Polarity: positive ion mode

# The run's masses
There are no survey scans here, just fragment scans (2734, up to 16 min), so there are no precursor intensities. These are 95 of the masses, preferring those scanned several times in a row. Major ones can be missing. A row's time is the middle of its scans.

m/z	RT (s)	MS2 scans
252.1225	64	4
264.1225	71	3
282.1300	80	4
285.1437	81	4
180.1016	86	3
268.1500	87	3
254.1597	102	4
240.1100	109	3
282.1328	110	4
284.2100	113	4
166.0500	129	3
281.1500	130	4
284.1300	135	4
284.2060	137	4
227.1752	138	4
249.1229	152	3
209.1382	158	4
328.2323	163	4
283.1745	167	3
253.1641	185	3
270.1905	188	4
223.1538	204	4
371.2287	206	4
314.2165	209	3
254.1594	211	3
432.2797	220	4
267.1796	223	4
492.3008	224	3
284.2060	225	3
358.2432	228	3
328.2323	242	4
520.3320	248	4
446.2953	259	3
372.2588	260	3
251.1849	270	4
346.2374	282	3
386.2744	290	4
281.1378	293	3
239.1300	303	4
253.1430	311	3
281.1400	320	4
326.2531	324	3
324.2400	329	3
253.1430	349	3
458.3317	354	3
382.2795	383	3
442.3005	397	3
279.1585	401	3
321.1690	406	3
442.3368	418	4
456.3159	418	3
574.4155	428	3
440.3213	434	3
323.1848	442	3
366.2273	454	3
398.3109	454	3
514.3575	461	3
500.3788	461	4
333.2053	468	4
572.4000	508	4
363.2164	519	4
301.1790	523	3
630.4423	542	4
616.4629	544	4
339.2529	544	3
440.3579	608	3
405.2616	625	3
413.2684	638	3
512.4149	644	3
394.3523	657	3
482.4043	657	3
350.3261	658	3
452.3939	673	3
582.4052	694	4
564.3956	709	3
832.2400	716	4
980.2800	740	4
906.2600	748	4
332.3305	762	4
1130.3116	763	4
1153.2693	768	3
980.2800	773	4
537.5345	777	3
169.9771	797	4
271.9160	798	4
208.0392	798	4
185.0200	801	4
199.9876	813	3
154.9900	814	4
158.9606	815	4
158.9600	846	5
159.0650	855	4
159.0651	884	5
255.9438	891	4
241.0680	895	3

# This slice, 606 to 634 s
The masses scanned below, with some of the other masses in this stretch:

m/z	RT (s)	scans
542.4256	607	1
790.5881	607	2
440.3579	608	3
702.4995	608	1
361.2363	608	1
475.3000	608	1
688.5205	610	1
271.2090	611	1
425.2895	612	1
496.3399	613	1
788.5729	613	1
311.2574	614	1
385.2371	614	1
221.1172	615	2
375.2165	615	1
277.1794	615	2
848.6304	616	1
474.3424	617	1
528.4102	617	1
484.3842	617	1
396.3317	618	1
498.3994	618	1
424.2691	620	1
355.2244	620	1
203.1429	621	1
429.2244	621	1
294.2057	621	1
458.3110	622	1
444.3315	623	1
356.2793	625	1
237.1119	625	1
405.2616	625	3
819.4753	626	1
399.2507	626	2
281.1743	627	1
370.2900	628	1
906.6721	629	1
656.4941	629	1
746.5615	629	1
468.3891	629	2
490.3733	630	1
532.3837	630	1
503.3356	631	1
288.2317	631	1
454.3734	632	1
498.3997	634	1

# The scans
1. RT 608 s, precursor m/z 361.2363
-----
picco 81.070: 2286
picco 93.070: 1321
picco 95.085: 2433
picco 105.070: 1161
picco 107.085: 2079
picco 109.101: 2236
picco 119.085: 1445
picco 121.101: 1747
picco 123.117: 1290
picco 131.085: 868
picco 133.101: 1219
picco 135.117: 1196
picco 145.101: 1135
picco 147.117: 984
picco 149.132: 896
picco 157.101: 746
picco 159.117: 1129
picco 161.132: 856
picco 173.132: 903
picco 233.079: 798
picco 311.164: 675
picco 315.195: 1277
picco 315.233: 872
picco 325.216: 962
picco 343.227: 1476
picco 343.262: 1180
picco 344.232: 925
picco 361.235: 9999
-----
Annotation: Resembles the [M+H-2H2O]+ spectrum of a known compound (CC1CCC2(CO)C(C(=O)O)=CCCC2C1(C)CCC(CO)CCO, m/z 319.2268); the precursor differs by +C2H2O. That gives C22H33O4+. The formula is firmer than the structure.
Peaks:
- 361.235 C22H33O4+ (precursor)
- 343.227 C22H31O3+ loss of H2O
- 325.216 C22H29O2+ loss of 2 H2O
- 173.132 C13H17+
- 161.132 C12H17+
- 157.101 C12H13+
- 149.132 C11H17+
- 135.117 C10H15+
- 131.085 C10H11+
- 123.117 C9H15+
- 119.085 C9H11+
- 109.101 C8H13+
- 107.085 C8H11+
- 105.070 C8H9+
- 95.085 C7H11+
- 93.070 C7H9+
- 81.070 C6H9+

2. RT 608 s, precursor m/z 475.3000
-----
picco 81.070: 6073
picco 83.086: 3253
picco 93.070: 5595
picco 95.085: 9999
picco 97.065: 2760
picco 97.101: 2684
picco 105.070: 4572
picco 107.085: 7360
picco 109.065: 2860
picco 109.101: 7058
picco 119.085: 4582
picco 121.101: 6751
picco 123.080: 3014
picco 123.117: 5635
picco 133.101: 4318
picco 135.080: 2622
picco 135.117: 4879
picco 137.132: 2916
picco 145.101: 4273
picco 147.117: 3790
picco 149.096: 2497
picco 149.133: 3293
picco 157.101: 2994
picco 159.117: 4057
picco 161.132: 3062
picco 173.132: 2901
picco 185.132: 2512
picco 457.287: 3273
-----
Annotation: Small ions: 173.132 C13H17+, 161.132 C12H17+, 157.101 C12H13+, 149.133 C11H17+, 149.096 C10H13O+, 137.132 C10H17+, 135.117 C10H15+, 135.080 C9H11O+, 123.117 C9H15+, 123.080 C8H11O+, 119.085 C9H11+, 109.101 C8H13+, 109.065 C7H9O+, 107.085 C8H11+, 105.070 C8H9+, 97.101 C7H13+, 97.065 C6H9O+, 95.085 C7H11+, 93.070 C7H9+, 83.086 C6H11+, 81.070 C6H9+. Ranked ion formulas (unconfirmed): C23H43N2O8+, score 0.49; C35H39O+, score 0.43.

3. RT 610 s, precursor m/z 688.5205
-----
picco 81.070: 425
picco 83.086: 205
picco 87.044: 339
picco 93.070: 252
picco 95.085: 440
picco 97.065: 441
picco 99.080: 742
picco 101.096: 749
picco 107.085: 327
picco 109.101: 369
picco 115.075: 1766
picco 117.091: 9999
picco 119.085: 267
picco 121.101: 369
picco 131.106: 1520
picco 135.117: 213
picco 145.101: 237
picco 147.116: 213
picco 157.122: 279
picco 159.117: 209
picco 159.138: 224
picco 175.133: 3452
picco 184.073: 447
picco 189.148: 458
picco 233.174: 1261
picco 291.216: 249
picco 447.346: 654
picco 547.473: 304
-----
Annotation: C34H74NO12+; most likely C34H70O12 as [M+NH4]+. No structure assigned.
Peaks:
- 233.174 C12H25O4+
- 189.148 C10H21O3+
- 175.133 C9H19O3+
- 131.106 C7H15O2+
- 117.091 C6H13O2+
- 115.075 C6H11O2+
- 101.096 C6H13O+
- 99.080 C6H11O+
- 97.065 C6H9O+
- 95.085 C7H11+
- 81.070 C6H9+
Chance of each structure for C34H70O12 [M+NH4]+:
- COCC(C)OCC(C)OCC(C)OCC(C)OCC(C)OCC(C)OCC(C)OCC(C)OCC(C)OCC(C)OCC(C)O (in silico), p=0.09
- COC(C)COC(C)COC(C)COC(C)COC(C)COC(C)COC(C)COC(C)COC(C)COC(C)COC(C)CO (in silico), p=0.04
- other, p=0.87

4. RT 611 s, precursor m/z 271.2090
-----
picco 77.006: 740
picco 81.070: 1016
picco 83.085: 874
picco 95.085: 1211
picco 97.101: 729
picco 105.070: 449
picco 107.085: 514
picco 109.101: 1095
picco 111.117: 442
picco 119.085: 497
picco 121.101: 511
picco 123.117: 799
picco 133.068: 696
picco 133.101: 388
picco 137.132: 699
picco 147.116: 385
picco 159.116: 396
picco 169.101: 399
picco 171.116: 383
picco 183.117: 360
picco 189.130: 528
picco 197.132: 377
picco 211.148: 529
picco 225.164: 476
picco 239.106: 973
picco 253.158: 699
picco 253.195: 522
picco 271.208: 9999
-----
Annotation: Small ions: 137.132 C10H17+, 123.117 C9H15+, 111.117 C8H15+, 109.101 C8H13+, 97.101 C7H13+, 95.085 C7H11+, 83.085 C6H11+, 81.070 C6H9+. Ranked ion formulas (unconfirmed): C16H31OS+, score 0.33.

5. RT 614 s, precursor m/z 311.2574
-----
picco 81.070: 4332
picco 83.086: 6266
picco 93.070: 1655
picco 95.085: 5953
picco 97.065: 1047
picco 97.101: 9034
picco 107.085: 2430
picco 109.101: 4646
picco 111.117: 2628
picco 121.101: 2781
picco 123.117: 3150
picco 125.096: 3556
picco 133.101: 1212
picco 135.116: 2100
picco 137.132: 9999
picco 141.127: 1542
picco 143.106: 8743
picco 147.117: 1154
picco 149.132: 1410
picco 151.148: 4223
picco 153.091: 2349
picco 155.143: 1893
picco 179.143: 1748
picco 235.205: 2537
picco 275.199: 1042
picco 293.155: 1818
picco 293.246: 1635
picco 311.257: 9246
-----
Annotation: Level 3: related to FA 18:2;O, with +CH2 (+14.0157 Da). Likely C19H34O3, observed as [M+H]+. Treat the relationship as a lead only.
Peaks:
- 311.257 C19H35O3+ (precursor)
- 293.246 C19H33O2+ loss of H2O
- 151.148 C11H19+
- 149.132 C11H17+
- 137.132 C10H17+
- 135.116 C10H15+
- 125.096 C8H13O+
- 123.117 C9H15+
- 111.117 C8H15+
- 109.101 C8H13+
- 107.085 C8H11+
- 97.101 C7H13+
- 97.065 C6H9O+
- 95.085 C7H11+
- 93.070 C7H9+
- 83.086 C6H11+
- 81.070 C6H9+

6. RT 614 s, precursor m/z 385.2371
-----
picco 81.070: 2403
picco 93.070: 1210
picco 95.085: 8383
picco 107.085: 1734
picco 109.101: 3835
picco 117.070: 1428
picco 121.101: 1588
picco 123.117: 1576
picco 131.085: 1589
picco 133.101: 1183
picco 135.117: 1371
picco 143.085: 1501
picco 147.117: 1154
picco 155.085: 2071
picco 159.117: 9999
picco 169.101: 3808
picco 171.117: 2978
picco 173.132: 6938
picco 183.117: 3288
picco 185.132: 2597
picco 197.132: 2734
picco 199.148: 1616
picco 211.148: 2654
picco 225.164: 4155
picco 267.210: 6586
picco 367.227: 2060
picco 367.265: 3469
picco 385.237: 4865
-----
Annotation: The ion is C24H33O4+.
Peaks:
- 385.237 C24H33O4+ (precursor)
- 367.227 C24H31O3+ loss of H2O
- 267.210 C20H27+
- 225.164 C17H21+
- 211.148 C16H19+
- 199.148 C15H19+
- 197.132 C15H17+
- 185.132 C14H17+
- 183.117 C14H15+
- 173.132 C13H17+
- 171.117 C13H15+
- 169.101 C13H13+
- 155.085 C12H11+
- 143.085 C11H11+
- 135.117 C10H15+
- 131.085 C10H11+
- 123.117 C9H15+
- 117.070 C9H9+
- 109.101 C8H13+
- 107.085 C8H11+
- 95.085 C7H11+
- 93.070 C7H9+
- 81.070 C6H9+

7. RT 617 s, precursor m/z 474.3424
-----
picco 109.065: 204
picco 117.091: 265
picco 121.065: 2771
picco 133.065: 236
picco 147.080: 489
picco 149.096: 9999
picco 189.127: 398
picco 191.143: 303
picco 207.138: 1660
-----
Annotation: The ion is best explained as C25H48NO7+.
Peaks:
- 207.138 C13H19O2+
- 149.096 C10H13O+
- 147.080 C10H11O+
- 121.065 C8H9O+

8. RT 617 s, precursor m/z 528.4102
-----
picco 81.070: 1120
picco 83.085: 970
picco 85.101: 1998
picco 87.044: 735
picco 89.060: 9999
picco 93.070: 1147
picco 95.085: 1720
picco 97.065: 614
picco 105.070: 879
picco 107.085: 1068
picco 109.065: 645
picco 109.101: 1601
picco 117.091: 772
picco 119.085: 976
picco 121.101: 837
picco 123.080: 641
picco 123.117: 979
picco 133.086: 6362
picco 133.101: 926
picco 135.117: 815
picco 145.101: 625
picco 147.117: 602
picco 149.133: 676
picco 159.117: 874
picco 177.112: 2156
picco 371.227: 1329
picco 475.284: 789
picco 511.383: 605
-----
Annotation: C26H58NO9+; most likely C26H54O9 as [M+NH4]+. No structure assigned.
Peaks:
- 511.383 C26H55O9+ loss of NH3
- 371.227 C16H35O9+
- 177.112 C8H17O4+
- 149.133 C11H17+
- 135.117 C10H15+
- 123.117 C9H15+
- 123.080 C8H11O+
- 119.085 C9H11+
- 117.091 C6H13O2+
- 109.101 C8H13+
- 109.065 C7H9O+
- 107.085 C8H11+
- 105.070 C8H9+
- 97.065 C6H9O+
- 95.085 C7H11+
- 93.070 C7H9+
- 89.060 C4H9O2+
- 87.044 C4H7O2+
- 85.101 C6H13+
- 83.085 C6H11+
- 81.070 C6H9+
Chance of each structure for C26H54O9 [M+NH4]+:
- CCCCCCCCCCOCCOCCOCCOCCOCCOCCOCCOCCO, p=0.46
- CC(C)CCCCCCCOCCOCCOCCOCCOCCOCCOCCOCCO, p=0.05
- other, p=0.49

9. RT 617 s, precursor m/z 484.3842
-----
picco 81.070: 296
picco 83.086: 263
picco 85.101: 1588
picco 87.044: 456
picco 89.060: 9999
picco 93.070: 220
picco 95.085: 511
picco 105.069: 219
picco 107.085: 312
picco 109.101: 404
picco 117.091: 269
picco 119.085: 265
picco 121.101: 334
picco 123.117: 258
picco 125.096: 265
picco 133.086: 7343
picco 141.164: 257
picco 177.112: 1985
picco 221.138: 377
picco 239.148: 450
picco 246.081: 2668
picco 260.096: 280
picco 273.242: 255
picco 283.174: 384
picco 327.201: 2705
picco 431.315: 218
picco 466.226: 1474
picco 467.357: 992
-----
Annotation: C24H54NO8+; most likely C24H50O8 as [M+NH4]+. No structure assigned.
Peaks:
- 467.357 C24H51O8+ loss of NH3
- 327.201 C14H31O8+
- 239.148 C10H23O6+
- 177.112 C8H17O4+
- 109.101 C8H13+
- 95.085 C7H11+
- 89.060 C4H9O2+
- 87.044 C4H7O2+
- 85.101 C6H13+
Chance of each structure for C24H50O8 [M+NH4]+:
- CCCCCCCCCCOCCOCCOCCOCCOCCOCCOCCO, p=0.50
- other, p=0.50

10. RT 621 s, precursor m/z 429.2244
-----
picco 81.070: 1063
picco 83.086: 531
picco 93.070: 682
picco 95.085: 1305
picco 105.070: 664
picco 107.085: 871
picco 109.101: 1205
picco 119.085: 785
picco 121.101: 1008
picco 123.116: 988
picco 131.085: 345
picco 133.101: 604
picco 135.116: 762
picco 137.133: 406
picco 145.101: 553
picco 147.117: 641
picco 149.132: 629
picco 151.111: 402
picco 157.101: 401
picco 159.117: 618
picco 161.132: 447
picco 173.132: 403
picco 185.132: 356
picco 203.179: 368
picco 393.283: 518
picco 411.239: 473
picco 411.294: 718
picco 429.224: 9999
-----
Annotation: C23H34NaO6+; most likely C23H34O6 as [M+Na]+. No structure assigned. Another ion of the same compound would help confirm this.
Peaks:
- 429.224 C23H34NaO6+ (precursor)
- 203.179 C15H23+
- 185.132 C14H17+
- 173.132 C13H17+
- 161.132 C12H17+
- 157.101 C12H13+
- 151.111 C10H15O+
- 149.132 C11H17+
- 137.133 C10H17+
- 135.116 C10H15+
- 131.085 C10H11+
- 123.116 C9H15+
- 119.085 C9H11+
- 109.101 C8H13+
- 107.085 C8H11+
- 105.070 C8H9+
- 95.085 C7H11+
- 93.070 C7H9+
- 83.086 C6H11+
- 81.070 C6H9+

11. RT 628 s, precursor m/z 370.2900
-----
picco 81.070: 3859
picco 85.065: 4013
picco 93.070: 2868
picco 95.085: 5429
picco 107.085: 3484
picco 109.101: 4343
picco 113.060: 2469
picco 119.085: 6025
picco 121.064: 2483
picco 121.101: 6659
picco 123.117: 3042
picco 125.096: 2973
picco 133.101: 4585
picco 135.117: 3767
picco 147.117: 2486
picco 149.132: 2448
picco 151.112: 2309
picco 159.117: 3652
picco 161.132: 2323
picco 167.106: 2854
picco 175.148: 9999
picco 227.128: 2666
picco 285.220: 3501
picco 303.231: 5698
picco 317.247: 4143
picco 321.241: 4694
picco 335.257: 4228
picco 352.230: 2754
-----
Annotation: Small ions: 161.132 C12H17+, 151.112 C10H15O+, 149.132 C11H17+, 135.117 C10H15+, 125.096 C8H13O+, 123.117 C9H15+, 121.064 C8H9O+, 119.085 C9H11+, 113.060 C6H9O2+, 109.101 C8H13+, 107.085 C8H11+, 95.085 C7H11+, 93.070 C7H9+, 85.065 C5H9O+, 81.070 C6H9+.

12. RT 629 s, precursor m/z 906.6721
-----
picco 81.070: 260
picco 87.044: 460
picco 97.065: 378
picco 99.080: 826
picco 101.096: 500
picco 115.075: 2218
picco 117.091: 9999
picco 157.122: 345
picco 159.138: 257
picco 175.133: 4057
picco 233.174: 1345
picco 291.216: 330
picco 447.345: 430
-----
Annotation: [M+NH4]+ of C45H92O16, probably CC(O)COC(C)COC(C)COC(C)COC(C)COC(C)COC(C)COC(C)COC(C)COC(C)COC(C)COC(C)COC(C)COC(C)COC(C)CO.
Peaks:
- 447.345 C28H47O4+
- 233.174 C12H25O4+
- 175.133 C9H19O3+
- 117.091 C6H13O2+
- 115.075 C6H11O2+
- 101.096 C6H13O+
- 99.080 C6H11O+
- 87.044 C4H7O2+
Chance of each structure for C45H92O16 [M+NH4]+:
- CC(O)COC(C)COC(C)COC(C)COC(C)COC(C)COC(C)COC(C)COC(C)COC(C)COC(C)COC(C)COC(C)COC(C)COC(C)CO, p=0.77
- other, p=0.23

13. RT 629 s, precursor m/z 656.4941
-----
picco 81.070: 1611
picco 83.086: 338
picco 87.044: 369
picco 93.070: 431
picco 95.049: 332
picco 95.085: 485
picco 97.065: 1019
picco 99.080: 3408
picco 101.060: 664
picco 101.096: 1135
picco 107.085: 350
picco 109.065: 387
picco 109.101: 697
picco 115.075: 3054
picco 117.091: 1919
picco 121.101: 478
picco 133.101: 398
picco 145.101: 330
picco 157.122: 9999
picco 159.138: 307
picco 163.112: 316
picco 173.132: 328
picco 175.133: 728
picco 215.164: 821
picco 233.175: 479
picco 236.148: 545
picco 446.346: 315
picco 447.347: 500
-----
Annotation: C33H70NO11+; most likely C33H66O11 as [M+NH4]+. No structure assigned.
Peaks:
- 236.148 C10H22NO5+
- 233.175 C12H25O4+
- 215.164 C12H23O3+
- 175.133 C9H19O3+
- 157.122 C9H17O2+
- 117.091 C6H13O2+
- 115.075 C6H11O2+
- 109.101 C8H13+
- 101.096 C6H13O+
- 101.060 C5H9O2+
- 99.080 C6H11O+
- 97.065 C6H9O+
- 95.085 C7H11+
- 93.070 C7H9+
- 81.070 C6H9+
Chance of each structure for C33H66O11 [M+NH4]+:
- C=CCOCC(C)OCC(C)OCC(C)OCC(C)OCC(C)OCC(C)OCC(C)OCC(C)OCC(C)OCC(C)O (in silico), p=0.15
- C=CCOC(C)COC(C)COC(C)COC(C)COC(C)COC(C)COC(C)COC(C)COC(C)COC(C)CO (in silico), p=0.05
- other, p=0.80

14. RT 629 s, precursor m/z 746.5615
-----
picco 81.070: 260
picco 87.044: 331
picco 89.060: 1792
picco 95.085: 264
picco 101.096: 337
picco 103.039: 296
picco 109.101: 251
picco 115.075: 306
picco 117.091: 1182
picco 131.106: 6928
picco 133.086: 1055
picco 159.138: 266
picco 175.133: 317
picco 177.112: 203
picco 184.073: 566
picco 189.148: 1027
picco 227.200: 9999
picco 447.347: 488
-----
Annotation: Best ion formula, uncertain: C37H80NO13+. This spectrum alone may not be enough to confirm it.
Peaks:
- 227.200 C14H27O2+
- 189.148 C10H21O3+
- 131.106 C7H15O2+
- 117.091 C6H13O2+
- 89.060 C4H9O2+
Chance of each structure for C37H76O13 [M+NH4]+:
- CCCCCCCCCCCCCOCCOCCOCCOCCOCCOCCOCCOCCOCCOCCOCCOCCO, p=0.17
- other, p=0.83

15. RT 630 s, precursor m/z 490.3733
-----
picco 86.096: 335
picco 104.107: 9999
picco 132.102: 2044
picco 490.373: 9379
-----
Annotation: Likely LDGCC 16:0, CCCCCCCCCCCCCCCC(=O)OCC(O)COC(OCC[N+](C)(C)C)C(=O)[O-] or a close isomer (C26H51NO7, [M+H]+).
Peaks:
- 490.373 C26H52NO7+ (precursor)
- 132.102 C6H14NO2+
- 104.107 C5H14NO+

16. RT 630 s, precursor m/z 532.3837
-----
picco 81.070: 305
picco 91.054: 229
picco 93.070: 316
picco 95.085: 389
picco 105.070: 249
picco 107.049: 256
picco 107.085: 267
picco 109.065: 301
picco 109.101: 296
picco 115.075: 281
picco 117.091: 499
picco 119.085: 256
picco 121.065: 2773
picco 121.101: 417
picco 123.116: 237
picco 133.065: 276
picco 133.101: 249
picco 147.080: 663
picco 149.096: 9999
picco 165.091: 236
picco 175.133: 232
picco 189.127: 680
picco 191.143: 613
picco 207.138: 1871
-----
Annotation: C28H54NO8+; most likely C28H50O8 as [M+NH4]+. No structure assigned. A better scan would help confirm this.
Peaks:
- 207.138 C13H19O2+
- 191.143 C13H19O+
- 189.127 C13H17O+
- 149.096 C10H13O+
- 147.080 C10H11O+
- 121.065 C8H9O+
- 117.091 C6H13O2+
Chance of each structure for C28H50O8 [M+NH4]+:
- CC(C)(C)CC(C)(C)c1ccc(OCCOCCOCCOCCOCCOCCOCCO)cc1, p=0.28
- other, p=0.72

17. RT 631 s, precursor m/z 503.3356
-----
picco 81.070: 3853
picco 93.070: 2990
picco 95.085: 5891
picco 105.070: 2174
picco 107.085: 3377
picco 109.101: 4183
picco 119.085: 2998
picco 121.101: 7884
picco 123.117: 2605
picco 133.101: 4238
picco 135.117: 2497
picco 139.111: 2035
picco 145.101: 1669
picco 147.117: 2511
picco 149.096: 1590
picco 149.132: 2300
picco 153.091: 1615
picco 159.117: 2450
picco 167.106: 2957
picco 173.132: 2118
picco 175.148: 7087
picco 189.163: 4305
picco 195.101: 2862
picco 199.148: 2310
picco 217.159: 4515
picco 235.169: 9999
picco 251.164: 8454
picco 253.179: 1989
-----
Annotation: The ion is C30H47O6+.
Peaks:
- 253.179 C15H25O3+
- 251.164 C15H23O3+
- 235.169 C15H23O2+
- 217.159 C15H21O+
- 199.148 C15H19+
- 195.101 C11H15O3+
- 189.163 C14H21+
- 175.148 C13H19+
- 173.132 C13H17+
- 167.106 C10H15O2+
- 153.091 C9H13O2+
- 149.132 C11H17+
- 149.096 C10H13O+
- 139.111 C9H15O+
- 135.117 C10H15+
- 123.117 C9H15+
- 119.085 C9H11+
- 109.101 C8H13+
- 107.085 C8H11+
- 105.070 C8H9+
- 95.085 C7H11+
- 93.070 C7H9+
- 81.070 C6H9+

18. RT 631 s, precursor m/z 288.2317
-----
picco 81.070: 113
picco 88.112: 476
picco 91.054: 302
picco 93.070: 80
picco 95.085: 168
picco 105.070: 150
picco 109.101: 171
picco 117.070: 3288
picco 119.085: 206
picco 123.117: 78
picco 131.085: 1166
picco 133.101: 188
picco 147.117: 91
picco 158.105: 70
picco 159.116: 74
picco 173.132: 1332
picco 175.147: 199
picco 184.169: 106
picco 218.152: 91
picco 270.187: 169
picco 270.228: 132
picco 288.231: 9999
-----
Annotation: C19H30NO+; most likely C19H29NO as [M+H]+. No structure assigned.
Peaks:
- 288.231 C19H30NO+ (precursor)
- 175.147 C13H19+
- 173.132 C13H17+
- 131.085 C10H11+
- 119.085 C9H11+
- 117.070 C9H9+
- 109.101 C8H13+
- 105.070 C8H9+
- 95.085 C7H11+
- 91.054 C7H7+
- 88.112 C5H14N+

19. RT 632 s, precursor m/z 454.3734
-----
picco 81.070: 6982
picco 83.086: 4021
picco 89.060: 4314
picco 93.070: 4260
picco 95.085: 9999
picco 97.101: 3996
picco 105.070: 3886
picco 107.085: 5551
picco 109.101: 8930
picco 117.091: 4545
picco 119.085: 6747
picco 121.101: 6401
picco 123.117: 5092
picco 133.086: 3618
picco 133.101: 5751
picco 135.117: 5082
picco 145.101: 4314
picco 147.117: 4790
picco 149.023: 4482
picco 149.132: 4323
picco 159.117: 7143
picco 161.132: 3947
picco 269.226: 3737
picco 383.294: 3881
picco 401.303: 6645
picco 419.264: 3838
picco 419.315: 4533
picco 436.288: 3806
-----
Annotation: [M+NH4]+ of C23H48O7; a weak lead is CCCCCCCCCCCOCCOCCOCCOCCOCCOCCO or something close to it. Likely class: Organooxygen compounds. A better scan would help confirm this.
Peaks:
- 161.132 C12H17+
- 149.132 C11H17+
- 135.117 C10H15+
- 123.117 C9H15+
- 119.085 C9H11+
- 117.091 C6H13O2+
- 109.101 C8H13+
- 107.085 C8H11+
- 105.070 C8H9+
- 97.101 C7H13+
- 95.085 C7H11+
- 93.070 C7H9+
- 89.060 C4H9O2+
- 83.086 C6H11+
- 81.070 C6H9+

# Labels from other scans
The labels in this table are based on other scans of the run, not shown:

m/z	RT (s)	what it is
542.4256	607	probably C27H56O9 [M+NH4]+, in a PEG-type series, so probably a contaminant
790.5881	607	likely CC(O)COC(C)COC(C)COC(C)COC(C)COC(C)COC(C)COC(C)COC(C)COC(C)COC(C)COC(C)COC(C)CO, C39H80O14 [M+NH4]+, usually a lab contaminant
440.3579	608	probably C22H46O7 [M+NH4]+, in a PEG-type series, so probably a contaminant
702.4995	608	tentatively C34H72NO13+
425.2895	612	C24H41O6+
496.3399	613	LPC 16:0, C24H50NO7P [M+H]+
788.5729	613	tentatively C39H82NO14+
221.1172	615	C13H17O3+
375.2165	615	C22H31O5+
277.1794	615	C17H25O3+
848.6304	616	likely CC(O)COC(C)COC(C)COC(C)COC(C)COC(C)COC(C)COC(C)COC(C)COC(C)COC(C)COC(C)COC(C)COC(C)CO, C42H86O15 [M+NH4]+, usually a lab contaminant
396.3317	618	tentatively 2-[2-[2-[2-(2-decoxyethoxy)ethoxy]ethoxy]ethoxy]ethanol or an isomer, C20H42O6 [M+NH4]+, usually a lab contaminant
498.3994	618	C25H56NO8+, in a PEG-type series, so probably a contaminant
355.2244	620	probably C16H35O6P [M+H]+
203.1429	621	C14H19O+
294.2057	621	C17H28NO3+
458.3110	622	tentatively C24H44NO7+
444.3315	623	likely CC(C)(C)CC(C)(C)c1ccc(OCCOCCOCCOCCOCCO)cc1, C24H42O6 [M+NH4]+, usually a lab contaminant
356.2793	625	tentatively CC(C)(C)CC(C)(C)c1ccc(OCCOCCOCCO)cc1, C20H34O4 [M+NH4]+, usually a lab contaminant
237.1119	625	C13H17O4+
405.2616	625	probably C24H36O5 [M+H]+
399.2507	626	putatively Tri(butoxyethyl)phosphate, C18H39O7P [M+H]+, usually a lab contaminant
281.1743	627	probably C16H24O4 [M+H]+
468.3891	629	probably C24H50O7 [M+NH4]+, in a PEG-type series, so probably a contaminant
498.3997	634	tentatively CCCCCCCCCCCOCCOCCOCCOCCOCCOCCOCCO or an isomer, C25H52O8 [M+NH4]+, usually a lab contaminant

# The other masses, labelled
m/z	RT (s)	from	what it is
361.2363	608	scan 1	C22H33O4+
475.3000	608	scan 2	unknown
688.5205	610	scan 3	probably C34H70O12 [M+NH4]+
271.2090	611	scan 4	unknown
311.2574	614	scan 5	probably C19H34O3 [M+H]+
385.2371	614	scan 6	C24H33O4+
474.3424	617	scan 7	C25H48NO7+
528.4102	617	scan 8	probably C26H54O9 [M+NH4]+, in a PEG-type series, so probably a contaminant
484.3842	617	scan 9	probably C24H50O8 [M+NH4]+, in a PEG-type series, so probably a contaminant
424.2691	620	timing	probably [M+NH4]+ of the molecule that gives 429.2244 (C23H34O6)
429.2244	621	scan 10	probably C23H34O6 [M+Na]+
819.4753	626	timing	probably [2M+Na]+ of the molecule that gives 399.2507 (putatively Tri(butoxyethyl)phosphate), usually a lab contaminant
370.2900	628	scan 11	unknown
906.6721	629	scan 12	likely CC(O)COC(C)COC(C)COC(C)COC(C)COC(C)COC(C)COC(C)COC(C)COC(C)COC(C)COC(C)COC(C)COC(C)COC(C)CO, C45H92O16 [M+NH4]+, usually a lab contaminant
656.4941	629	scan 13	probably C33H66O11 [M+NH4]+
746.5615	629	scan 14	tentatively C37H80NO13+
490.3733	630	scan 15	likely LDGCC 16:0 or an isomer, C26H51NO7 [M+H]+
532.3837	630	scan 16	probably C28H50O8 [M+NH4]+
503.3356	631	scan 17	C30H47O6+
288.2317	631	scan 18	probably C19H29NO [M+H]+
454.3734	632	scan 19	tentatively CCCCCCCCCCCOCCOCCOCCOCCOCCOCCO or an isomer, C23H48O7 [M+NH4]+, usually a lab contaminant

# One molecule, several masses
- At 621 s, 2 masses probably come from one molecule, C23H34O6: 429.2244 [M+Na]+ and 424.2691 [M+NH4]+.
- At 626 s, 2 masses probably come from one molecule, putatively Tri(butoxyethyl)phosphate (C18H39O7P), usually a lab contaminant: 399.2507 [M+H]+ and 819.4753 [2M+Na]+.